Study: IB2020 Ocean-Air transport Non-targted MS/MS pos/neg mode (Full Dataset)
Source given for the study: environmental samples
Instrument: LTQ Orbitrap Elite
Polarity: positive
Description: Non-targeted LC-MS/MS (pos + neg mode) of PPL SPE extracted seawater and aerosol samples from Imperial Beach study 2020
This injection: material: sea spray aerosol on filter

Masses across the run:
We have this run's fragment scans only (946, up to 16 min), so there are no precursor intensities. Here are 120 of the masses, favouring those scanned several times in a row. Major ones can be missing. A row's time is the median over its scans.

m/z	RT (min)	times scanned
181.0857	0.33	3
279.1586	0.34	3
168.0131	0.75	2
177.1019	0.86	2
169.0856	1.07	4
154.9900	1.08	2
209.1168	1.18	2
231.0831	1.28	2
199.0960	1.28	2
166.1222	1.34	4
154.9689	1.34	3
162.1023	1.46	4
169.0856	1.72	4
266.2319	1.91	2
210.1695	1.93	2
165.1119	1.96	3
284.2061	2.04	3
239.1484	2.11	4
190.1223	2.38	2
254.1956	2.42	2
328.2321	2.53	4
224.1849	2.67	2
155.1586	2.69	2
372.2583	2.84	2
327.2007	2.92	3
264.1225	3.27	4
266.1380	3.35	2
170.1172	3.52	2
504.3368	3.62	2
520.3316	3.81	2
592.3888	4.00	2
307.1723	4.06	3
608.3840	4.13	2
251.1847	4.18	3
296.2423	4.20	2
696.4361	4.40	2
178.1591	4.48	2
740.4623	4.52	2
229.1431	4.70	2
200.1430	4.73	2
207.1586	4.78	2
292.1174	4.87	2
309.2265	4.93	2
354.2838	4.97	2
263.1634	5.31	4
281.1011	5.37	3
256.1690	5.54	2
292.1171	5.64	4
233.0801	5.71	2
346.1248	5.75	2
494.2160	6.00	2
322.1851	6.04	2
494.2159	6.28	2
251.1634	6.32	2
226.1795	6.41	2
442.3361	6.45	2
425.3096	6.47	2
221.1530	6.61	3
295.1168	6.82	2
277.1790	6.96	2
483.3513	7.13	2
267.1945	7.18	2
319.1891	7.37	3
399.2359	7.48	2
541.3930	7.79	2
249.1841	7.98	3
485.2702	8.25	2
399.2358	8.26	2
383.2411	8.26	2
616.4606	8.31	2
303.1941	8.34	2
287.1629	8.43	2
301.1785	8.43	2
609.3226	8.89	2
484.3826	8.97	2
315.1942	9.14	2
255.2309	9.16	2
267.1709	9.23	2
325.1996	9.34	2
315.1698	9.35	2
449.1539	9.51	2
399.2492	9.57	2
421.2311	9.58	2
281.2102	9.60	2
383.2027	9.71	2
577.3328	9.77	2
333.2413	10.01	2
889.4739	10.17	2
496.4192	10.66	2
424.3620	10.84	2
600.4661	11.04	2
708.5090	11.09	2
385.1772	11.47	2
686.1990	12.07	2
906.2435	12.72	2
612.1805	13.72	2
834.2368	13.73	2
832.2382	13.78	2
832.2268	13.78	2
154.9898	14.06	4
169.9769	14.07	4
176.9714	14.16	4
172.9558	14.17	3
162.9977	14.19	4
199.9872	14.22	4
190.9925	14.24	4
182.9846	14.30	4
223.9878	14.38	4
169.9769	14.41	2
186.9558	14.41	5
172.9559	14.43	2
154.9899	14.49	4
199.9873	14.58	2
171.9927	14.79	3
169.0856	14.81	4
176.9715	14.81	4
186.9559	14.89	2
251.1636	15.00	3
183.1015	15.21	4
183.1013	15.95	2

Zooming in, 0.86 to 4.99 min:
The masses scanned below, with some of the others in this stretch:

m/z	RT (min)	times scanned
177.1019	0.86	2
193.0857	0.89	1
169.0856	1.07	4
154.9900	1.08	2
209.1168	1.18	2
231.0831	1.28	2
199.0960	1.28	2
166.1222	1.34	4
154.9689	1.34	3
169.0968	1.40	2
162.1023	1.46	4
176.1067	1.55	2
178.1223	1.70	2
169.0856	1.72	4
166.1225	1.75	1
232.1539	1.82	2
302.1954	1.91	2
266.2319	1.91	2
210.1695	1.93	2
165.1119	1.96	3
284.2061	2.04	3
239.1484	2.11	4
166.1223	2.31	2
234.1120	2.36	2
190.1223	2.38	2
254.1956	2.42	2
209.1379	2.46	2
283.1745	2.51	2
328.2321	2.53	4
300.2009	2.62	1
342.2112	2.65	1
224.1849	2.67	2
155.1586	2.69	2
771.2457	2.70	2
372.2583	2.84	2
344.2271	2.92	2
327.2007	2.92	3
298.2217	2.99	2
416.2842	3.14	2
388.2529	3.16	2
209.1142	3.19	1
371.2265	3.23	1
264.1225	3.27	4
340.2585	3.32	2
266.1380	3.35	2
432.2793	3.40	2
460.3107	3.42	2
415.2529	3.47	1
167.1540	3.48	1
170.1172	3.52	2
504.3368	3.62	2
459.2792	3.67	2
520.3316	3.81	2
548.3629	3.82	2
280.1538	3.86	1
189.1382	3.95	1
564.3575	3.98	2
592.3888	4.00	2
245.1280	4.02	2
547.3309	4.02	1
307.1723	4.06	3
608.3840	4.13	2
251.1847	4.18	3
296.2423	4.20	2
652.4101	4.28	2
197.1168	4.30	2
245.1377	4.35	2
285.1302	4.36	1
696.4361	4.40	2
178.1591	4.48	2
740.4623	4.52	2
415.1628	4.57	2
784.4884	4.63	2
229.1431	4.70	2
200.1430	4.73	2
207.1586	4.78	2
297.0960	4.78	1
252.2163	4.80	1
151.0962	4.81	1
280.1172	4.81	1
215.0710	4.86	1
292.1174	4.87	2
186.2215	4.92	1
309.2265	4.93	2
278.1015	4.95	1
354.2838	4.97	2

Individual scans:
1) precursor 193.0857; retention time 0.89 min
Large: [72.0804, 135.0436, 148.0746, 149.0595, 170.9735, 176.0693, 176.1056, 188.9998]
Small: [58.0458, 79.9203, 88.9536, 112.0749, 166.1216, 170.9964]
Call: Tentative composition C11H13O3+. Much of the strong signal is not assigned to this ion.

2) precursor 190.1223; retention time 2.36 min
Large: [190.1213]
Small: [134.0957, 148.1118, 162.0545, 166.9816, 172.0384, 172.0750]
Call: Composition C12H16NO+; not identified further.

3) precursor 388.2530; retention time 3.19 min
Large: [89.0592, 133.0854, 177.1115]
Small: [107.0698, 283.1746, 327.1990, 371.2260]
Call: Likely Octaethylene glycol, OCCOCCOCCOCCOCCOCCOCCOCCO (C16H34O9, [M+NH4]+). Confidence 0.89. Class: Organooxygen compounds.
Ranked candidates for C16H34O9 [M+NH4]+:
- Octaethylene glycol, OCCOCCOCCOCCOCCOCCOCCOCCO (0.89)
- none of these (0.11)
Peak formulas, by exact mass:
- 89.0592 = C4H9O2+ (piece *CCOCCO)
- 107.0698 = C4H11O3+ (piece *OCCOCCO)
- 133.0854 = C6H13O3+ (piece *CCOCCOCCO)
- 177.1115 = C8H17O4+ (piece *CCOCCOCCOCCO)
- 327.1990 = C14H31O8+ (piece *OCCOCCOCCOCCOCCOCCOCCO)
- 371.2260 = C16H35O9+ (loss of NH3)

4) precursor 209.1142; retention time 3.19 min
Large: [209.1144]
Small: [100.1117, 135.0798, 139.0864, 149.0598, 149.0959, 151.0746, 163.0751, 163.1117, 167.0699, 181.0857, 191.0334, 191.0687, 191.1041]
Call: Tentative composition C10H18NaO3+. The call may need more than this one scan.

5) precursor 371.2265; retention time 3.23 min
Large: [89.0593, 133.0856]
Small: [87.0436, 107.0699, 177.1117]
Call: Elutes with scan 3, and the two masses fit one molecule, C16H34O9, as [M+NH4]+ there and [M+H]+ here. [M+H]+ of C16H34O9; best candidate, uncertain: Octaethylene glycol, OCCOCCOCCOCCOCCOCCOCCOCCO. Confidence 0.57. Class: Organooxygen compounds.
Ranked candidates for C16H34O9 [M+H]+:
- Octaethylene glycol, OCCOCCOCCOCCOCCOCCOCCOCCO (0.57)
- none of these (0.43)
Peak formulas, by exact mass:
- 89.0593 = C4H9O2+
- 107.0699 = C4H11O3+
- 133.0856 = C6H13O3+
- 177.1117 = C8H17O4+ (loss of C8H18O5)

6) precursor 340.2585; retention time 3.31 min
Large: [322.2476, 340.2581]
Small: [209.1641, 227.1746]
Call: Likely O=C1CCCCCNC(=O)CCCCCNC(=O)CCCCCN1 (C18H33N3O3, [M+H]+). Confidence 0.75. Class: Lactams.
Ranked candidates for C18H33N3O3 [M+H]+:
- O=C1CCCCCNC(=O)CCCCCNC(=O)CCCCCN1 (0.75)
- none of these (0.25)
Peak formulas, by exact mass:
- 209.1641 = C12H21N2O+ (loss of C6H13NO2)
- 227.1746 = C12H23N2O2+ (loss of C6H11NO)
- 322.2476 = C18H32N3O2+ (loss of H2O)
- 340.2581 = C18H34N3O3+ (precursor)

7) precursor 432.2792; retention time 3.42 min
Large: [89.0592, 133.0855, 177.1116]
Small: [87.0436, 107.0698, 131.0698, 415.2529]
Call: Likely Nonaethylene glycol, OCCOCCOCCOCCOCCOCCOCCOCCOCCO (C18H38O10, [M+NH4]+). Confidence 0.88. Class: Organooxygen compounds.
Ranked candidates for C18H38O10 [M+NH4]+:
- Nonaethylene glycol, OCCOCCOCCOCCOCCOCCOCCOCCOCCO (0.88)
- none of these (0.12)
Peak formulas, by exact mass:
- 87.0436 = C4H7O2+
- 89.0592 = C4H9O2+ (piece *CCOCCO)
- 107.0698 = C4H11O3+ (piece *OCCOCCO)
- 133.0855 = C6H13O3+ (piece *CCOCCOCCO)
- 177.1116 = C8H17O4+ (piece *CCOCCOCCOCCO)
- 415.2529 = C18H39O10+ (loss of NH3)

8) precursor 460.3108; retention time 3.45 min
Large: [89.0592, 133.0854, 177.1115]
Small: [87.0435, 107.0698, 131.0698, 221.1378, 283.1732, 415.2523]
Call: [M+NH4]+ of C20H42O10; best candidate, uncertain: PEG-10EO, CCOCCOCCOCCOCCOCCOCCOCCOCCOCCO. Confidence 0.54. Class: Organooxygen compounds.
Ranked candidates for C20H42O10 [M+NH4]+:
- PEG-10EO, CCOCCOCCOCCOCCOCCOCCOCCOCCOCCO (0.54)
- none of these (0.46)
Peak formulas, by exact mass:
- 87.0435 = C4H7O2+
- 89.0592 = C4H9O2+
- 107.0698 = C4H11O3+
- 133.0854 = C6H13O3+
- 177.1115 = C8H17O4+
- 415.2523 = C18H39O10+ (loss of C2H7N)

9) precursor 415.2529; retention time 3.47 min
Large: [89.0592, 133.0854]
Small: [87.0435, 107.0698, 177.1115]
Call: Comes out with scan 7, and together they fit one molecule, C18H38O10, as [M+NH4]+ there and [M+H]+ here. [M+H]+ of C18H38O10; best candidate, uncertain: Nonaethylene glycol, OCCOCCOCCOCCOCCOCCOCCOCCOCCO. Confidence 0.59. Class: Organooxygen compounds.
Ranked candidates for C18H38O10 [M+H]+:
- Nonaethylene glycol, OCCOCCOCCOCCOCCOCCOCCOCCOCCO (0.59)
- none of these (0.41)
Peak formulas, by exact mass:
- 87.0435 = C4H7O2+
- 89.0592 = C4H9O2+
- 107.0698 = C4H11O3+
- 133.0854 = C6H13O3+
- 177.1115 = C8H17O4+

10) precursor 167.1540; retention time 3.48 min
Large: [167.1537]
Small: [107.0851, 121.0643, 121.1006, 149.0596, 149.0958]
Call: Composition C10H19N2+; not identified further. This scan alone may not settle the call.

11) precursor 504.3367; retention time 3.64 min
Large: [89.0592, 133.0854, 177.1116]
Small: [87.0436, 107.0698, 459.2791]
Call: [M+NH4]+ of C22H46O11; best candidate, uncertain: CCOCCOCCOCCOCCOCCOCCOCCOCCOCCOCCO. Confidence 0.64. Class: Organooxygen compounds.
Ranked candidates for C22H46O11 [M+NH4]+:
- CCOCCOCCOCCOCCOCCOCCOCCOCCOCCOCCO (0.64)
- OCCOCCOCCOCCOCCCCOCCOCCOCCOCCOCCO (0.03)
- none of these (0.33)
Peak formulas, by exact mass:
- 87.0436 = C4H7O2+
- 89.0592 = C4H9O2+
- 107.0698 = C4H11O3+
- 133.0854 = C6H13O3+
- 177.1116 = C8H17O4+

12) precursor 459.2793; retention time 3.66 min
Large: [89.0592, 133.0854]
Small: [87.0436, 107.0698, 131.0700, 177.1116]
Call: Likely decaethylene glycol, OCCOCCOCCOCCOCCOCCOCCOCCOCCOCCO (C20H42O11, [M+H]+). Confidence 0.72. Class: Organooxygen compounds.
Ranked candidates for C20H42O11 [M+H]+:
- decaethylene glycol, OCCOCCOCCOCCOCCOCCOCCOCCOCCOCCO (0.72)
- none of these (0.28)
Peak formulas, by exact mass:
- 87.0436 = C4H7O2+
- 89.0592 = C4H9O2+ (piece *CCOCCO)
- 107.0698 = C4H11O3+ (piece *OCCOCCO)
- 133.0854 = C6H13O3+ (piece *CCOCCOCCO)
- 177.1116 = C8H17O4+ (piece *CCOCCOCCOCCO)

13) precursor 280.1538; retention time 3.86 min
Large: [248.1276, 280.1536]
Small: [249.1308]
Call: Composition C15H22NO4+; not identified further. Confidence 0.96.
Peak formulas, by exact mass:
- 248.1276 = C14H18NO3+ (loss of CH4O)
- 280.1536 = C15H22NO4+ (precursor)

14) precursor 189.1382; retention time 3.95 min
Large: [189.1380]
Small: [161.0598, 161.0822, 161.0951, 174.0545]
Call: Tentative composition C12H17N2+.

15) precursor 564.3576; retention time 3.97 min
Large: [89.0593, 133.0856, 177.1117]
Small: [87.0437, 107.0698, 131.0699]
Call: [M+NH4]+ of C24H50O13. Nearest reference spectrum dodecaethylene glycol, OCCOCCOCCOCCOCCOCCOCCOCCOCCOCCOCCOCCO; the fit is partial, so an isomer is as likely. Compound class: Organic oxygen compounds / Organooxygen compounds.
Peak formulas, by exact mass:
- 87.0437 = C4H7O2+
- 89.0593 = C4H9O2+
- 131.0699 = C6H11O3+
- 133.0856 = C6H13O3+
- 177.1117 = C8H17O4+

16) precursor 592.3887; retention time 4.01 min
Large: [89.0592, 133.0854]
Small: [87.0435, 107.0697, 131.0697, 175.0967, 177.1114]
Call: C26H58NO13+; most likely C26H54O13 as [M+NH4]+. No structure assigned. Confidence 0.77. Class: Organooxygen compounds.
Ranked candidates for C26H54O13 [M+NH4]+:
- CCOCCOCCOCCOCCOCCOCCOCCOCCOCCOCCOCCOCCO (0.43)
- OCCOCCOCCOCCOCCOCCCCOCCOCCOCCOCCOCCOCCO (0.05)
- none of these (0.52)
Peak formulas, by exact mass:
- 87.0435 = C4H7O2+
- 89.0592 = C4H9O2+
- 107.0697 = C4H11O3+
- 131.0697 = C6H11O3+
- 133.0854 = C6H13O3+
- 177.1114 = C8H17O4+

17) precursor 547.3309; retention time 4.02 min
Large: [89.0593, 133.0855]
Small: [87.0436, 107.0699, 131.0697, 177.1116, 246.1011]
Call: Elutes with scan 15, and together they fit one molecule, C24H50O13, as [M+NH4]+ there and [M+H]+ here. Likely dodecaethylene glycol, OCCOCCOCCOCCOCCOCCOCCOCCOCCOCCOCCOCCO (C24H50O13, [M+H]+). Confidence 0.84. Class: Organooxygen compounds.
Ranked candidates for C24H50O13 [M+H]+:
- dodecaethylene glycol, OCCOCCOCCOCCOCCOCCOCCOCCOCCOCCOCCOCCO (0.84)
- none of these (0.16)
Peak formulas, by exact mass:
- 87.0436 = C4H7O2+
- 89.0593 = C4H9O2+ (piece *CCOCCO)
- 107.0699 = C4H11O3+ (piece *OCCOCCO)
- 131.0697 = C6H11O3+
- 133.0855 = C6H13O3+ (piece *CCOCCOCCO)
- 177.1116 = C8H17O4+ (piece *CCOCCOCCOCCO)

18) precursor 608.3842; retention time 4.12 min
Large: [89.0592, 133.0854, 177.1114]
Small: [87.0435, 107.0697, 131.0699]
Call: Level 3: C26H54O14 | [M+NH4]+ | HO-PEG13-OH or isomer | OCCOCCOCCOCCOCCOCCOCCOCCOCCOCCOCCOCCOCCO.
Peak formulas, by exact mass:
- 87.0435 = C4H7O2+
- 89.0592 = C4H9O2+
- 133.0854 = C6H13O3+
- 177.1114 = C8H17O4+

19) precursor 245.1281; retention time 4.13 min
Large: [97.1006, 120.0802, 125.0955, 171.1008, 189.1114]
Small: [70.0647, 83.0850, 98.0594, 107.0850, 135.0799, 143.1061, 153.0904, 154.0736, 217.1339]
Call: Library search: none. No formula scored well. Mass differences fit CO to 217.1339. Low-mass fragments fit 143.1061 C8H15O2+, 135.0799 C9H11O+, 125.0955 C8H13O+, 120.0802 C8H10N+, 107.0850 C8H11+, 97.1006 C7H13+, 83.0850 C6H11+, 70.0647 C4H8N+. Possible markers: 120.0802 (phenylalanine immonium), 70.0647 (proline immonium).

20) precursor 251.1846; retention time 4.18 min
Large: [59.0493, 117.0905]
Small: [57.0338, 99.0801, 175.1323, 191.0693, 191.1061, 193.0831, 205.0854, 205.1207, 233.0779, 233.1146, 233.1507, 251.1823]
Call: [M+H]+ of C12H26O5; a weak lead is Tetrapropylene glycol, CC(O)COC(C)COC(C)COC(C)CO or something close to it. Confidence 0.50. Class: Organooxygen compounds.
Ranked candidates for C12H26O5 [M+H]+:
- Tetrapropylene glycol, CC(O)COC(C)COC(C)COC(C)CO (0.26)
- CC(O)COCC(C)OC(C)COCC(C)O (0.11)
- none of these (0.63)
Peak formulas, by exact mass:
- 57.0338 = C3H5O+
- 59.0493 = C3H7O+ (loss of C9H20O4)
- 99.0801 = C6H11O+
- 117.0905 = C6H13O2+ (loss of C6H14O3)
- 175.1323 = C9H19O3+ (loss of C3H8O2)
- 251.1823 = C12H27O5+ (precursor)

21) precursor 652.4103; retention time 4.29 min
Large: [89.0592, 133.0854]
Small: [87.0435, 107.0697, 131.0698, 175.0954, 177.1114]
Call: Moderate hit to HO-PEG14-OH, OCCOCCOCCOCCOCCOCCOCCOCCOCCOCCOCCOCCOCCOCCO; C28H58O15 as [M+NH4]+. The formula is firmer than the structure.
Peak formulas, by exact mass:
- 87.0435 = C4H7O2+
- 89.0592 = C4H9O2+
- 131.0698 = C6H11O3+
- 133.0854 = C6H13O3+
- 175.0954 = C8H15O4+
- 177.1114 = C8H17O4+

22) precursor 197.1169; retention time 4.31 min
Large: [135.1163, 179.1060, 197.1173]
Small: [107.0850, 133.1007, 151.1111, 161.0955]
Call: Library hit: Loliolide; C11H16O3; [M+H]+; CC1(C)CC(O)CC2(C)OC(=O)C=C12. Isomers are not excluded. Belongs to Benzofurans.
Peak formulas, by exact mass:
- 107.0850 = C8H11+ (loss of C3H6O3)
- 133.1007 = C10H13+ (loss of CH2O2 + H2O)
- 135.1163 = C10H15+ (loss of CH2O3)
- 151.1111 = C10H15O+ (loss of CH2O2)
- 161.0955 = C11H13O+ (loss of 2 H2O)
- 179.1060 = C11H15O2+ (loss of H2O)
- 197.1173 = C11H17O3+ (precursor)

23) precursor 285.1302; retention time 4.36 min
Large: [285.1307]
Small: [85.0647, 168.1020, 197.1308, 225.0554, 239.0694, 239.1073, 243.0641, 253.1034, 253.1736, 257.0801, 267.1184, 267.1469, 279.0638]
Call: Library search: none. No formula scored well. Mass differences fit H2O to 267.1184, CH4O to 253.1034. Low-mass fragments fit 85.0647 C5H9O+.

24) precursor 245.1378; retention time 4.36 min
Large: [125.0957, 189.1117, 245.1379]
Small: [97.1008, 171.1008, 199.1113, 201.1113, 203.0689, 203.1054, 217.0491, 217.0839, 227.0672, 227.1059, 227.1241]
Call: Composition C12H21O5+; not identified further. This ion alone may not settle the call. Confidence 0.96.
Peak formulas, by exact mass:
- 97.1008 = C7H13+ (loss of C5H8O5)
- 125.0957 = C8H13O+ (loss of C4H8O4)
- 171.1008 = C9H15O3+ (loss of C3H6O2)
- 189.1117 = C9H17O4+ (loss of C3H4O)
- 201.1113 = C10H17O4+ (loss of C2H4O)
- 245.1379 = C12H21O5+ (precursor)

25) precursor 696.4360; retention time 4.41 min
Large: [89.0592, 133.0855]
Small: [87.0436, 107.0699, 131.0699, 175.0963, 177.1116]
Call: Likely HO-PEG15-OH, OCCOCCOCCOCCOCCOCCOCCOCCOCCOCCOCCOCCOCCOCCOCCO (C30H62O16, [M+NH4]+). Confidence 0.89. Class: Organooxygen compounds.
Ranked candidates for C30H62O16 [M+NH4]+:
- HO-PEG15-OH, OCCOCCOCCOCCOCCOCCOCCOCCOCCOCCOCCOCCOCCOCCOCCO (0.89)
- none of these (0.11)
Peak formulas, by exact mass:
- 87.0436 = C4H7O2+
- 89.0592 = C4H9O2+ (piece *CCOCCO)
- 107.0699 = C4H11O3+ (piece *OCCOCCO)
- 131.0699 = C6H11O3+
- 133.0855 = C6H13O3+ (piece *CCOCCOCCO)
- 177.1116 = C8H17O4+ (piece *CCOCCOCCOCCO)

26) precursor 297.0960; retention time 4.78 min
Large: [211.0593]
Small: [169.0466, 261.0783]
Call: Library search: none. Formula candidates: C14H17O7+ 0.62. The first would be C14H16O7 as [M+H]+.

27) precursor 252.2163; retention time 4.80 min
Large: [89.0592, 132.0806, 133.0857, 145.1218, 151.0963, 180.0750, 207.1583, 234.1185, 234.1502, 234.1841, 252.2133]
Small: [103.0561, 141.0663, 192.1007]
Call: C12H30NO4+; most likely C12H26O4 as [M+NH4]+. No structure assigned.

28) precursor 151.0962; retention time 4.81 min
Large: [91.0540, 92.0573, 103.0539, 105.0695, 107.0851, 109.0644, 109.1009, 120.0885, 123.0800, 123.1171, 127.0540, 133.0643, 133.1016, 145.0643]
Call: Composition C6H15O4+; not identified further. This scan alone may not settle the call.

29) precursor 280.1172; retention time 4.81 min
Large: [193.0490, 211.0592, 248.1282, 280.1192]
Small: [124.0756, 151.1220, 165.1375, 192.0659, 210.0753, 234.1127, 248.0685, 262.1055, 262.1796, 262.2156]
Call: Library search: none. Formula candidates: C14H18NO5+ 0.95. The first would be C14H17NO5 as [M+H]+. Under C14H18NO5+: peaks explained: 262.1055 C14H16NO4+, 211.0592 C10H11O5+, 210.0753 C10H12NO4+, 193.0490 C10H9O4+, 124.0756 C7H10NO+. Mass differences fit H2O to 262.1055.

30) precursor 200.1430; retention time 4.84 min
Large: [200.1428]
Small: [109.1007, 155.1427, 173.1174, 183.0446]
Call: Tentative composition C14H18N+.

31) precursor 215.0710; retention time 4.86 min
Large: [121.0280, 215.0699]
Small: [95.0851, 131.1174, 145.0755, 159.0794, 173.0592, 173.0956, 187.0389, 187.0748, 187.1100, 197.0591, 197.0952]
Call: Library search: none. No formula scored well.

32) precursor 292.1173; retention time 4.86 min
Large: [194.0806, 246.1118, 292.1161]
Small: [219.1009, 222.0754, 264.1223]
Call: Composition C15H18NO5+; not identified further. Confidence 1.00.
Peak formulas, by exact mass:
- 194.0806 = C10H12NO3+ (loss of C5H6O2)
- 219.1009 = C13H15O3+ (loss of C2H3NO2)
- 222.0754 = C11H12NO4+ (loss of C4H6O)
- 246.1118 = C14H16NO3+ (loss of CH2O2)
- 264.1223 = C14H18NO4+ (loss of CO)
- 292.1161 = C15H18NO5+ (precursor)

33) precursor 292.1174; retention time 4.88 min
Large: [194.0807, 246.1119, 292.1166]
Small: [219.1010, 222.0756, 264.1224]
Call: Composition C15H18NO5+; not identified further. Confidence 1.00.
Peak formulas, by exact mass:
- 194.0807 = C10H12NO3+ (loss of C5H6O2)
- 219.1010 = C13H15O3+ (loss of C2H3NO2)
- 222.0756 = C11H12NO4+ (loss of C4H6O)
- 246.1119 = C14H16NO3+ (loss of CH2O2)
- 264.1224 = C14H18NO4+ (loss of CO)
- 292.1166 = C15H18NO5+ (precursor)

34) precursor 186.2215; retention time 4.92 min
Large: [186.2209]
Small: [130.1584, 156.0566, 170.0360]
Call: Composition C12H28N+; not identified further. This scan alone may not settle the call.

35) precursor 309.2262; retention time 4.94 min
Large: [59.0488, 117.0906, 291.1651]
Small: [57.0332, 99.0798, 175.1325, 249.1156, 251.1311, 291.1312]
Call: C15H33O6+; most likely C15H32O6 as [M+H]+. No structure assigned. Confidence 0.99. Class: Organooxygen compounds.
Peak formulas, by exact mass:
- 57.0332 = C3H5O+
- 59.0488 = C3H7O+
- 99.0798 = C6H11O+
- 117.0906 = C6H13O2+ (loss of C9H20O4)
- 175.1325 = C9H19O3+ (loss of C6H14O3)

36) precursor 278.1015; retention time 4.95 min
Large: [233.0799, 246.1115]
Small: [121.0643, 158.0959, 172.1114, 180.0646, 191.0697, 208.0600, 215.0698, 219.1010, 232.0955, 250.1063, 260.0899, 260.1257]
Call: Composition C14H16NO5+; not identified further. Confidence 0.99.
Peak formulas, by exact mass:
- 158.0959 = C11H12N+ (loss of C3H4O5)
- 172.1114 = C12H14N+ (loss of C2H2O5)
- 180.0646 = C9H10NO3+ (loss of C5H6O2)
- 191.0697 = C11H11O3+ (loss of C3H5NO2)
- 215.0698 = C13H11O3+ (loss of CH5NO2)
- 232.0955 = C13H14NO3+ (loss of CH2O2)
- 233.0799 = C13H13O4+ (loss of CH3NO)
- 250.1063 = C13H16NO4+ (loss of CO)

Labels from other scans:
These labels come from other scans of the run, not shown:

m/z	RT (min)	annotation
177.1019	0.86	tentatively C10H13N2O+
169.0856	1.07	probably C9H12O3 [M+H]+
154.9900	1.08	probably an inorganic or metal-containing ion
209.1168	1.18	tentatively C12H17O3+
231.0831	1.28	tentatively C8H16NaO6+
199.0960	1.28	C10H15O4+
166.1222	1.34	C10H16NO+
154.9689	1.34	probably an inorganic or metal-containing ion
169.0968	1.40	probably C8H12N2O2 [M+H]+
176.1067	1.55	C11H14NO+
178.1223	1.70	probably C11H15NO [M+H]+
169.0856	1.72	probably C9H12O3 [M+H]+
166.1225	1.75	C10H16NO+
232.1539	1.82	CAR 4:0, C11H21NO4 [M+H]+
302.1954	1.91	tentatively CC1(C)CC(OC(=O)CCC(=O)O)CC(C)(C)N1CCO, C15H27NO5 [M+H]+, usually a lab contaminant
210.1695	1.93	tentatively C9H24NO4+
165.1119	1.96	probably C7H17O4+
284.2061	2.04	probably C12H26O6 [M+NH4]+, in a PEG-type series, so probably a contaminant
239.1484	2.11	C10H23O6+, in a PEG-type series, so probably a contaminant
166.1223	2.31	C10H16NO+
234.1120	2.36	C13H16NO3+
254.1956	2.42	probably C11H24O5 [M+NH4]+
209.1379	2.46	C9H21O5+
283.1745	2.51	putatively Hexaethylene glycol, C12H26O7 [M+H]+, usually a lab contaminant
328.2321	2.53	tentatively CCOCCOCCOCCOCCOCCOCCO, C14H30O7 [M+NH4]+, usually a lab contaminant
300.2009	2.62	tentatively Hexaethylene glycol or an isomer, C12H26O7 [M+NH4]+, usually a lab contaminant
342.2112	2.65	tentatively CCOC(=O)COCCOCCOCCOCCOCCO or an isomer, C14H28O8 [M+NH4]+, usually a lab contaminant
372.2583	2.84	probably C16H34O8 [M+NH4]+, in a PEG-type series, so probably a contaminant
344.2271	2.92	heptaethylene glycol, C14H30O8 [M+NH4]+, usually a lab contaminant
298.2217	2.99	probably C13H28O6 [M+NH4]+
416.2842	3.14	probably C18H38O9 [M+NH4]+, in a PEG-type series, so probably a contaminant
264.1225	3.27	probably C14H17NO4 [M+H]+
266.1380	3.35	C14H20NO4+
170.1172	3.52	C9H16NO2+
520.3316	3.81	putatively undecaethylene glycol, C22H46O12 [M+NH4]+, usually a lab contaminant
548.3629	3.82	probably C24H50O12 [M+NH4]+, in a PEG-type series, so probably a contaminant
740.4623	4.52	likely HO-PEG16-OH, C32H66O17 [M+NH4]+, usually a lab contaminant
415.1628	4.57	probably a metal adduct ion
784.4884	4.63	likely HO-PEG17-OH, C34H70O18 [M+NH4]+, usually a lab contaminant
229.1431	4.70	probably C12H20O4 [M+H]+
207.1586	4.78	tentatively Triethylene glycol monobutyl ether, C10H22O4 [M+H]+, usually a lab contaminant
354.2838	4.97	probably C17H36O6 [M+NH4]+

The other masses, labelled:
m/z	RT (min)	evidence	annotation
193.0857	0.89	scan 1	tentatively C11H13O3+ (the spectrum may be mixed)
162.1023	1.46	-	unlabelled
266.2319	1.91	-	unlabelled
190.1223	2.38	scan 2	probably C12H16NO+
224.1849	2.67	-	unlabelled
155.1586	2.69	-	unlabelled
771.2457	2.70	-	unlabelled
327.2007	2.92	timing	probably [M+H]+ of the molecule that gives 344.2271 (heptaethylene glycol), usually a lab contaminant
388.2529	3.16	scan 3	likely Octaethylene glycol, C16H34O9 [M+NH4]+, usually a lab contaminant
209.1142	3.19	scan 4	tentatively C10H18NaO3+
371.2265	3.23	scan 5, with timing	probably [M+H]+ of the molecule that gives 388.2529 (likely Octaethylene glycol), usually a lab contaminant
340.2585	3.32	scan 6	likely O=C1CCCCCNC(=O)CCCCCNC(=O)CCCCCN1, C18H33N3O3 [M+H]+, usually a lab contaminant
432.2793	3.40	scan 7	likely Nonaethylene glycol, C18H38O10 [M+NH4]+, usually a lab contaminant
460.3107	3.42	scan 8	tentatively PEG-10EO, C20H42O10 [M+NH4]+, usually a lab contaminant
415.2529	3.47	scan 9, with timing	probably [M+H]+ of the molecule that gives 432.2793 (likely Nonaethylene glycol), usually a lab contaminant
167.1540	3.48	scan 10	probably C10H19N2+
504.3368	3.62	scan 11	tentatively CCOCCOCCOCCOCCOCCOCCOCCOCCOCCOCCO, C22H46O11 [M+NH4]+, usually a lab contaminant
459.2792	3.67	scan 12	likely decaethylene glycol, C20H42O11 [M+H]+, usually a lab contaminant
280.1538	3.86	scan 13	C15H22NO4+
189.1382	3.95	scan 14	tentatively C12H17N2+
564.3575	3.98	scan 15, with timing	probably [M+NH4]+ of the molecule that gives 547.3309 (likely dodecaethylene glycol), usually a lab contaminant
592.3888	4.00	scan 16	probably C26H54O13 [M+NH4]+, in a PEG-type series, so probably a contaminant
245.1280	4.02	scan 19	unlabelled
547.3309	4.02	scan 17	likely dodecaethylene glycol, C24H50O13 [M+H]+, usually a lab contaminant
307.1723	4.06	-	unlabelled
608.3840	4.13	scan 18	tentatively HO-PEG13-OH or an isomer, C26H54O14 [M+NH4]+, usually a lab contaminant
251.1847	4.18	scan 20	tentatively Tetrapropylene glycol or an isomer, C12H26O5 [M+H]+, usually a lab contaminant
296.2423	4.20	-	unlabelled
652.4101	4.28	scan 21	tentatively HO-PEG14-OH or an isomer, C28H58O15 [M+NH4]+, usually a lab contaminant
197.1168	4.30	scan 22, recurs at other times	putatively Loliolide, C11H16O3 [M+H]+ (perhaps background, or a peak's tail)
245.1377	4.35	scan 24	probably C12H21O5+
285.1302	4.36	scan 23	unlabelled
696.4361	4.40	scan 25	likely HO-PEG15-OH, C30H62O16 [M+NH4]+, usually a lab contaminant
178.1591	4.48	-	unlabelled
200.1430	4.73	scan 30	tentatively C14H18N+
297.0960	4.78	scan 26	unlabelled
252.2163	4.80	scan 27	probably C12H26O4 [M+NH4]+
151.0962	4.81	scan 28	probably C6H15O4+
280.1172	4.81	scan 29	unlabelled
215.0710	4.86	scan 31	unlabelled
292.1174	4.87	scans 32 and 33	C15H18NO5+
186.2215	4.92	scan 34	probably C12H28N+
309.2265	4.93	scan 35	probably C15H32O6 [M+H]+
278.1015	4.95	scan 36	C14H16NO5+

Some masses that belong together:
- At 2.92 min, 2 masses probably come from one molecule, heptaethylene glycol (C14H30O8), usually a lab contaminant: 344.2271 [M+NH4]+ and 327.2007 [M+H]+.
- At 3.16 min, 2 masses probably come from one molecule, likely Octaethylene glycol (C16H34O9), usually a lab contaminant: 388.2529 [M+NH4]+ and 371.2265 [M+H]+.
- At 3.40 min, 2 masses probably come from one molecule, likely Nonaethylene glycol (C18H38O10), usually a lab contaminant: 432.2793 [M+NH4]+ and 415.2529 [M+H]+.
- At 4.02 min, 2 masses probably come from one molecule, likely dodecaethylene glycol (C24H50O13), usually a lab contaminant: 547.3309 [M+H]+ and 564.3575 [M+NH4]+.